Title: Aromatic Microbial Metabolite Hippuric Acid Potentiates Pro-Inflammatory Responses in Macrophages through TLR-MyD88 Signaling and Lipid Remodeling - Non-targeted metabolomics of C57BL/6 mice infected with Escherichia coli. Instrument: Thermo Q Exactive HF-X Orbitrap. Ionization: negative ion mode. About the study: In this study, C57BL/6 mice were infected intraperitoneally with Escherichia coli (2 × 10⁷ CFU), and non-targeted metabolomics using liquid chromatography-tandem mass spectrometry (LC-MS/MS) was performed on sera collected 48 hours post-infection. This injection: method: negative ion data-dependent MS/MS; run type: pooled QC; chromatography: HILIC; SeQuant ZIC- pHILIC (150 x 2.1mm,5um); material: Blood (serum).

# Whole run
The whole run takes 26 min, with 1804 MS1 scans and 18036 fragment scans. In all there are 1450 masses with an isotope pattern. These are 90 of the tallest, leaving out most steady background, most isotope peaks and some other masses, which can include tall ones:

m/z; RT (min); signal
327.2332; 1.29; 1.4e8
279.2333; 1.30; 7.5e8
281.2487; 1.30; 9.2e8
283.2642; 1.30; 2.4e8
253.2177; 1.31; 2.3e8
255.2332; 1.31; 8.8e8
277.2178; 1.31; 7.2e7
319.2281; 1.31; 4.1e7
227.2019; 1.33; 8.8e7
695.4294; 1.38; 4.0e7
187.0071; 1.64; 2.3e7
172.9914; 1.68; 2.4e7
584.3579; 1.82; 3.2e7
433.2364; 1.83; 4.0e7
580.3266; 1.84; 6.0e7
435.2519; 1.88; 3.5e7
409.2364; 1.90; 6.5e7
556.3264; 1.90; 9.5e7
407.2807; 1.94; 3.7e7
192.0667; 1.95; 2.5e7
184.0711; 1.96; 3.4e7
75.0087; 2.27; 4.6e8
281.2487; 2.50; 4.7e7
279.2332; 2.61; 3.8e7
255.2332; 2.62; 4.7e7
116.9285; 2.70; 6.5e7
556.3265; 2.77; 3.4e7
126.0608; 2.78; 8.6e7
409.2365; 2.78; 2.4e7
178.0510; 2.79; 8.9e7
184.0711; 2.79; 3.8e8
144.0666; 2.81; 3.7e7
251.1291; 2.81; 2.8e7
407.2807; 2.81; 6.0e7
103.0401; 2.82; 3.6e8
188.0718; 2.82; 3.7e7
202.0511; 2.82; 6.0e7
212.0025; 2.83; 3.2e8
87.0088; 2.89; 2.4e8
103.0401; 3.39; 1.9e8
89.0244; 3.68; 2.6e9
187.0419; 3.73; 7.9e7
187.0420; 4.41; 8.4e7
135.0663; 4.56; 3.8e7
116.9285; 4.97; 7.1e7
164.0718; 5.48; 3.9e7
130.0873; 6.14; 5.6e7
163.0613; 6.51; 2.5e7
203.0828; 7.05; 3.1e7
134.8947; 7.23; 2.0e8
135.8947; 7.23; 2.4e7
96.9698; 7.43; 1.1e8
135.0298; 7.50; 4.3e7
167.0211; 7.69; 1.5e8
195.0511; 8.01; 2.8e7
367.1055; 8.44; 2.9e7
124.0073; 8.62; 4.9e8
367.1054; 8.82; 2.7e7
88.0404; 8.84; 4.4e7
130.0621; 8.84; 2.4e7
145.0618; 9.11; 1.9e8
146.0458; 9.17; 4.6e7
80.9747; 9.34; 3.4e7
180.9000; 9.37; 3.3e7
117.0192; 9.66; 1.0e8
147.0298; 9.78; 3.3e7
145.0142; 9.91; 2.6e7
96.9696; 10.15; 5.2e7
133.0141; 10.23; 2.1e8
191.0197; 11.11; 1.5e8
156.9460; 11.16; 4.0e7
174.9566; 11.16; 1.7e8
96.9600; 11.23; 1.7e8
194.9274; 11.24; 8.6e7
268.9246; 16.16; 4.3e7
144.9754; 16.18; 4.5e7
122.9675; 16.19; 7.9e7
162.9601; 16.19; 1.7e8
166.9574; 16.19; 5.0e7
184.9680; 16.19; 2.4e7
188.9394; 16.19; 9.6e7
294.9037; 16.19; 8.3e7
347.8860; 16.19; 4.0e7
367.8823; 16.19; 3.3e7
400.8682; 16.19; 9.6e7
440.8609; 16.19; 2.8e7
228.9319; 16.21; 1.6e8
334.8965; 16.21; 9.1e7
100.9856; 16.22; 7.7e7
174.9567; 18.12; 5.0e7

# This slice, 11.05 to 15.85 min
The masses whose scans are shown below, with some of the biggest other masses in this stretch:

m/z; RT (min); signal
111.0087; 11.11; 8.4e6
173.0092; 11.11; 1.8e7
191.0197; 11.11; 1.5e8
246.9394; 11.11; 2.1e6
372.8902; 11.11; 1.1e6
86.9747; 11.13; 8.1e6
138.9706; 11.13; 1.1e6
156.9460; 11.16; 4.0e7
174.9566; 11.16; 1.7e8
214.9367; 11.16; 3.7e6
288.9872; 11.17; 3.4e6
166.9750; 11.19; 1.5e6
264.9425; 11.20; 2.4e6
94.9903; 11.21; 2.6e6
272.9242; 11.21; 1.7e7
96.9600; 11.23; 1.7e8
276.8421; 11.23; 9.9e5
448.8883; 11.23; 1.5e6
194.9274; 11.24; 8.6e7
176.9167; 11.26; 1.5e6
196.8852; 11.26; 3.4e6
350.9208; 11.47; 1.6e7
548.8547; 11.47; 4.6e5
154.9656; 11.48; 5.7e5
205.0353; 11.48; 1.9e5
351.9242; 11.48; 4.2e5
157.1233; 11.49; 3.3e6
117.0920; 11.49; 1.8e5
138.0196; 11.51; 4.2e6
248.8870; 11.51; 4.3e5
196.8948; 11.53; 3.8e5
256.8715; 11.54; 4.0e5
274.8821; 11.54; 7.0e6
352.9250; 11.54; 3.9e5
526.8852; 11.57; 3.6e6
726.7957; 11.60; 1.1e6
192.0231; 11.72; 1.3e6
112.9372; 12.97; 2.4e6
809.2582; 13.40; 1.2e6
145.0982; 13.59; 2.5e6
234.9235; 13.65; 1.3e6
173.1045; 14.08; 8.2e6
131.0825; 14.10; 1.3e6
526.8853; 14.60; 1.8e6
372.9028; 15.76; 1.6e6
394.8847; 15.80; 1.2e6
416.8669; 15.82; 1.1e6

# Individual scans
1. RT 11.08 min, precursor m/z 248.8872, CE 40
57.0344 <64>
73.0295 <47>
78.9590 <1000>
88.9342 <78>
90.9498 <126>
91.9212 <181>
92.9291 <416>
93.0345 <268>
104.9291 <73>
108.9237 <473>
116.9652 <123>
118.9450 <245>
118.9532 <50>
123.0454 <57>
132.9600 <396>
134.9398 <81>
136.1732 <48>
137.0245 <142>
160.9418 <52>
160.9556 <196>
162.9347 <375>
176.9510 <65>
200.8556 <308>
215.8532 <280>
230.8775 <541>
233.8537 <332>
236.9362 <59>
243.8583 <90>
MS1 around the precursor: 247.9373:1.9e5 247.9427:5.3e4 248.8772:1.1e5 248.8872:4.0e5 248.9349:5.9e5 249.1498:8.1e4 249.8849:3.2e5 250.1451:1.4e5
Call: Likely inorganic or metal-containing ion. The spectrum may be mixed.

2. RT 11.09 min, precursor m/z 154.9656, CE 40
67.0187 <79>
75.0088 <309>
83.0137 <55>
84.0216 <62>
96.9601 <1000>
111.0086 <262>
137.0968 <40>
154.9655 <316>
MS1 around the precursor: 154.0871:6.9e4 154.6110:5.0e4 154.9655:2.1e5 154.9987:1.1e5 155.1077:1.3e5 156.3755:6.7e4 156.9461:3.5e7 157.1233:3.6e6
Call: Likely 2-(sulfooxy)acetic acid, O=C(O)COS(=O)(=O)O (C2H4O6S, [M-H]-). Likely class: Organic sulfuric acids and derivatives. The spectrum may be mixed.
Annotated peaks: 75.0088 C2H3O3- (SO3 lost); 96.9601 HO4S- hydrogen sulfate; 154.9655 precursor
Structure candidates for C2H4O6S [M-H]-, most likely first: 0.77 2-(sulfooxy)acetic acid, O=C(O)COS(=O)(=O)O; 0.23 something else

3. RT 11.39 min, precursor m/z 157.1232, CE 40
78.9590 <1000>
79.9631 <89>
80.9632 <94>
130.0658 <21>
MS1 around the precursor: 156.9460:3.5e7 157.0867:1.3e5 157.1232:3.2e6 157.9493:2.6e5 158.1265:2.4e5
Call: Ion formula probably C9H17O2-. Much of the strong signal is not assigned to this ion. The spectrum may be mixed.

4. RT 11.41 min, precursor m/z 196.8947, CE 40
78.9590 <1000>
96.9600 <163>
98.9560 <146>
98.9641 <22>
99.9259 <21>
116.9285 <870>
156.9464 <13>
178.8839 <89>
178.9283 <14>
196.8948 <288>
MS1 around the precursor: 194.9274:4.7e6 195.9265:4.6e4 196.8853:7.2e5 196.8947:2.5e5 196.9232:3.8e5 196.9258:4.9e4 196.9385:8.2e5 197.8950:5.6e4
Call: Likely inorganic or metal-containing ion. The spectrum may be mixed.

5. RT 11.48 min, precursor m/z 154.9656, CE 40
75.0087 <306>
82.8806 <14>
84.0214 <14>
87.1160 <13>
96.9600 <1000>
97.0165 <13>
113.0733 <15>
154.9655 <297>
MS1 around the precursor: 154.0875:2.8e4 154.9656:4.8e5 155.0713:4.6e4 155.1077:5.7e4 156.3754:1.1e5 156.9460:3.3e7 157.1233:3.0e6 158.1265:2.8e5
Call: C2H3O6S-; most likely C2H4O6S as [M-H]-. No structure assigned.
Annotated peaks: 75.0087 C2H3O3- (SO3 lost); 96.9600 HO4S- (C2H2O2 lost); 154.9655 precursor
Structure candidates for C2H4O6S [M-H]-, most likely first: 0.11 2-(sulfooxy)acetic acid, O=C(O)COS(=O)(=O)O; 0.03 sulfo ethaneperoxoate, CC(=O)OOS(=O)(=O)O; 0.86 something else

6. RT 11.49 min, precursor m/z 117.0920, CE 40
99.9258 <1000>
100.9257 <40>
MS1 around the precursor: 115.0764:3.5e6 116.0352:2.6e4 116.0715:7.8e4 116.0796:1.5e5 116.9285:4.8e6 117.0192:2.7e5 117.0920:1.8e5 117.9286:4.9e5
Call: Ion formula probably C6H13O2-. The spectrum may be mixed.

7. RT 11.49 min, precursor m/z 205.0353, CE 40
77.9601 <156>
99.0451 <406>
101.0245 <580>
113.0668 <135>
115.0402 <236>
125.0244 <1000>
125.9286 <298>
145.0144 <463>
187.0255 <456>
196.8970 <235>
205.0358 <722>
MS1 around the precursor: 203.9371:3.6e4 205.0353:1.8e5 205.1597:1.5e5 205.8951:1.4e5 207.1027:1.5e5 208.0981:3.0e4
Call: The ion is C7H9O7-. Likely class: Carboxylic acids and derivatives.
Annotated peaks: 99.0451 C5H7O2-; 101.0245 C4H5O3-; 115.0402 C5H7O3- (C2H2O4 lost); 125.0244 C6H5O3- (CH4O4 lost); 145.0144 C5H5O5- (C2H4O2 lost); 187.0255 C7H7O6- (H2O lost); 205.0358 precursor

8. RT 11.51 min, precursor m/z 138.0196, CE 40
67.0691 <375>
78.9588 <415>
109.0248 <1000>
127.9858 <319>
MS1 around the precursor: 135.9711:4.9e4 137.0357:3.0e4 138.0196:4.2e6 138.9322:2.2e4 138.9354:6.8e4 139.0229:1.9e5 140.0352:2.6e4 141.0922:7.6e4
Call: Ion formula probably C6H4NO3-. Much of the strong signal is not assigned to this ion.

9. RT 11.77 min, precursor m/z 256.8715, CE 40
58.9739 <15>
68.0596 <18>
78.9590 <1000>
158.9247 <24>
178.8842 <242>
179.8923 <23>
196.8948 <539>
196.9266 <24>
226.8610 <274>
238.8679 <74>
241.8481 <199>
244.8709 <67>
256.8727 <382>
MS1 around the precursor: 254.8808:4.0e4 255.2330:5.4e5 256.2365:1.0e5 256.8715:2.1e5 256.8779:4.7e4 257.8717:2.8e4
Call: Likely inorganic or metal-containing ion.

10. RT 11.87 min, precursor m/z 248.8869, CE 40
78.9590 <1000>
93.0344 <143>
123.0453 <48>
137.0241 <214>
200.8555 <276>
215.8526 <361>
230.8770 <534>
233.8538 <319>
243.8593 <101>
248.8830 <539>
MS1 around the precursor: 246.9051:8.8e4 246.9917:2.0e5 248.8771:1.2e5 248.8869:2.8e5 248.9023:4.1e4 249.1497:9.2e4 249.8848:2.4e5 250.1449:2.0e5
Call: Likely inorganic or metal-containing ion.

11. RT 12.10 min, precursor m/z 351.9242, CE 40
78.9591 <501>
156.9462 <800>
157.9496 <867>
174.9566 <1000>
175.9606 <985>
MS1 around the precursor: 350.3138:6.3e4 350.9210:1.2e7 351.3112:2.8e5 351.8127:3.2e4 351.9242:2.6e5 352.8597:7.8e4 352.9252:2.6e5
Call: Likely inorganic or metal-containing ion.

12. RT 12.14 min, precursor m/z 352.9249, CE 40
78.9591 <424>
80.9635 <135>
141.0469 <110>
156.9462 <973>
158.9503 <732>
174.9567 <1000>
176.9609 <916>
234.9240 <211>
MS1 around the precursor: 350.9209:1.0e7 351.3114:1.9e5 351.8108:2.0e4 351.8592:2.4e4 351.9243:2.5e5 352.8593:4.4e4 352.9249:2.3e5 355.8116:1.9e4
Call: Likely inorganic or metal-containing ion.

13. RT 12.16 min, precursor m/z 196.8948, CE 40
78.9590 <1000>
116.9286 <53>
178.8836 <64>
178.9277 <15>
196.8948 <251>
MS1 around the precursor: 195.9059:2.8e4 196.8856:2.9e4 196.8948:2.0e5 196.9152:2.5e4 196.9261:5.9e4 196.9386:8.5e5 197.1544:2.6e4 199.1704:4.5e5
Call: Likely inorganic or metal-containing ion. The spectrum may be mixed.

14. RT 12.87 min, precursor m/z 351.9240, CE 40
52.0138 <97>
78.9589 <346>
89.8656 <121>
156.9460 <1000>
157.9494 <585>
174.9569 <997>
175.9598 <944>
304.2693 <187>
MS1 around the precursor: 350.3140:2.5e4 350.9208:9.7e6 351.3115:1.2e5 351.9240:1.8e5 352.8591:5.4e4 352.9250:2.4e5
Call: Likely inorganic or metal-containing ion.

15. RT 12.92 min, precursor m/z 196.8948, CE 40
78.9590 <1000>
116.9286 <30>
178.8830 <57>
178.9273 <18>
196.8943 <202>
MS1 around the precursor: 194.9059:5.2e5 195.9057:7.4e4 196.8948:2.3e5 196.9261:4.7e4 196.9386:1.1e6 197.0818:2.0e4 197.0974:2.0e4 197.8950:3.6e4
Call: Likely inorganic or metal-containing ion. The spectrum may be mixed.

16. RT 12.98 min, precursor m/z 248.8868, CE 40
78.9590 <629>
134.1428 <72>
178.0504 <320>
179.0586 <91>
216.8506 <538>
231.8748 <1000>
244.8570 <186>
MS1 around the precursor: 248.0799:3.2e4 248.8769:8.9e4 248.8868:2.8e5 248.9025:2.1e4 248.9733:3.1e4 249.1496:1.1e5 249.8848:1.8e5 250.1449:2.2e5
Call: Likely inorganic or metal-containing ion.

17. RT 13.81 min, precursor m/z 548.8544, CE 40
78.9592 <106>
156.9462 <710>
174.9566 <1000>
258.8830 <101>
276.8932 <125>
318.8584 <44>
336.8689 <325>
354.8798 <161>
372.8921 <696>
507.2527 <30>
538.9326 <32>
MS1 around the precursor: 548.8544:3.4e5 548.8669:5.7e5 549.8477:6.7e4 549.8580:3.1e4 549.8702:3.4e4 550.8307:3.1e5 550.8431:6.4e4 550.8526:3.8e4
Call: Likely inorganic or metal-containing ion. The spectrum may be mixed.

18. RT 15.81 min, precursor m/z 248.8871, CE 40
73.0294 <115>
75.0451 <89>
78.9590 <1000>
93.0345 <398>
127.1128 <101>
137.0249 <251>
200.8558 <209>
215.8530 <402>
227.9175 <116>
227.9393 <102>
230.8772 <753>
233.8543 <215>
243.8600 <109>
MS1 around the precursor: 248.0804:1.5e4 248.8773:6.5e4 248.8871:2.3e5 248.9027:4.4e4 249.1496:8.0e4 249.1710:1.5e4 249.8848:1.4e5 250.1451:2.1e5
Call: Likely inorganic or metal-containing ion.

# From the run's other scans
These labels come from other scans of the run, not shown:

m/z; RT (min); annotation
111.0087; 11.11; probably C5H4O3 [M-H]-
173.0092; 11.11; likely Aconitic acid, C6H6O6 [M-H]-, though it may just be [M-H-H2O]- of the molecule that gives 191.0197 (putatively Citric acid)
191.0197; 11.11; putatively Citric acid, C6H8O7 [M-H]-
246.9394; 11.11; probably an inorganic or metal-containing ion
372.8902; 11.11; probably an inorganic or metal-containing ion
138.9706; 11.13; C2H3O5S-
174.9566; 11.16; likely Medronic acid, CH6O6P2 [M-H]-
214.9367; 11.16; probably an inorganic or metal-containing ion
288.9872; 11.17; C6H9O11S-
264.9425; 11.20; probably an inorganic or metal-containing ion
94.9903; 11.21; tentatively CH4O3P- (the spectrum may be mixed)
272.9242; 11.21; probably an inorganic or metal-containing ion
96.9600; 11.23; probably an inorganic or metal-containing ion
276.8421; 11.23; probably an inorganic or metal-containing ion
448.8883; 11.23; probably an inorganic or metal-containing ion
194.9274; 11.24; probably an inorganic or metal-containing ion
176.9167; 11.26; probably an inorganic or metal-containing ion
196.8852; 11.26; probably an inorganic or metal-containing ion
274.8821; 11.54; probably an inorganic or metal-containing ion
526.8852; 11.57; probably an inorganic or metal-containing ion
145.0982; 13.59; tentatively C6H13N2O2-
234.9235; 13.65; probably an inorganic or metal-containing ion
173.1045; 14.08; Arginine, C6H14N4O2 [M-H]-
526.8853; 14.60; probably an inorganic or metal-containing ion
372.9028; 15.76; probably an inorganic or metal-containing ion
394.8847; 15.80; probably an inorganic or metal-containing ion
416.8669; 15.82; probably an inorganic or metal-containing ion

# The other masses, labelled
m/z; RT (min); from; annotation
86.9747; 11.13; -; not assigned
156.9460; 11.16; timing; probably [M-H-H2O]- of the molecule that gives 174.9566 (likely Medronic acid)
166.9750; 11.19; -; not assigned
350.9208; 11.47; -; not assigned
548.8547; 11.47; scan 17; probably an inorganic or metal-containing ion
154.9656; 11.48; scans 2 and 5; likely 2-(sulfooxy)acetic acid, C2H4O6S [M-H]- (the spectrum may be mixed)
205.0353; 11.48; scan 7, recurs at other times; C7H9O7- (perhaps background, or a peak's tail)
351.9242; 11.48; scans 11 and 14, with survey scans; probably an isotope peak of 350.9208
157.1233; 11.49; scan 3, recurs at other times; tentatively C9H17O2- (the spectrum may be mixed) (perhaps background, or a peak's tail)
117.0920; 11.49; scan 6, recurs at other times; tentatively C6H13O2- (the spectrum may be mixed) (perhaps background, or a peak's tail)
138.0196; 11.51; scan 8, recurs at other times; tentatively C6H4NO3- (the spectrum may be mixed) (perhaps background, or a peak's tail)
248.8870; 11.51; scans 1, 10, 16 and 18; probably an inorganic or metal-containing ion
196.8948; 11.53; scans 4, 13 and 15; probably an inorganic or metal-containing ion
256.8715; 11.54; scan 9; probably an inorganic or metal-containing ion
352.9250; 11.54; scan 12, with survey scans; probably an isotope peak of 350.9208
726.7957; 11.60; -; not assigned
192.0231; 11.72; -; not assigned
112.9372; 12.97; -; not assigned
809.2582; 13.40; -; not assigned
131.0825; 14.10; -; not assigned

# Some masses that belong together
- At 11.16 min, 2 masses probably come from one molecule, likely Medronic acid (CH6O6P2): 174.9566 [M-H]- and 156.9460 [M-H-H2O]-.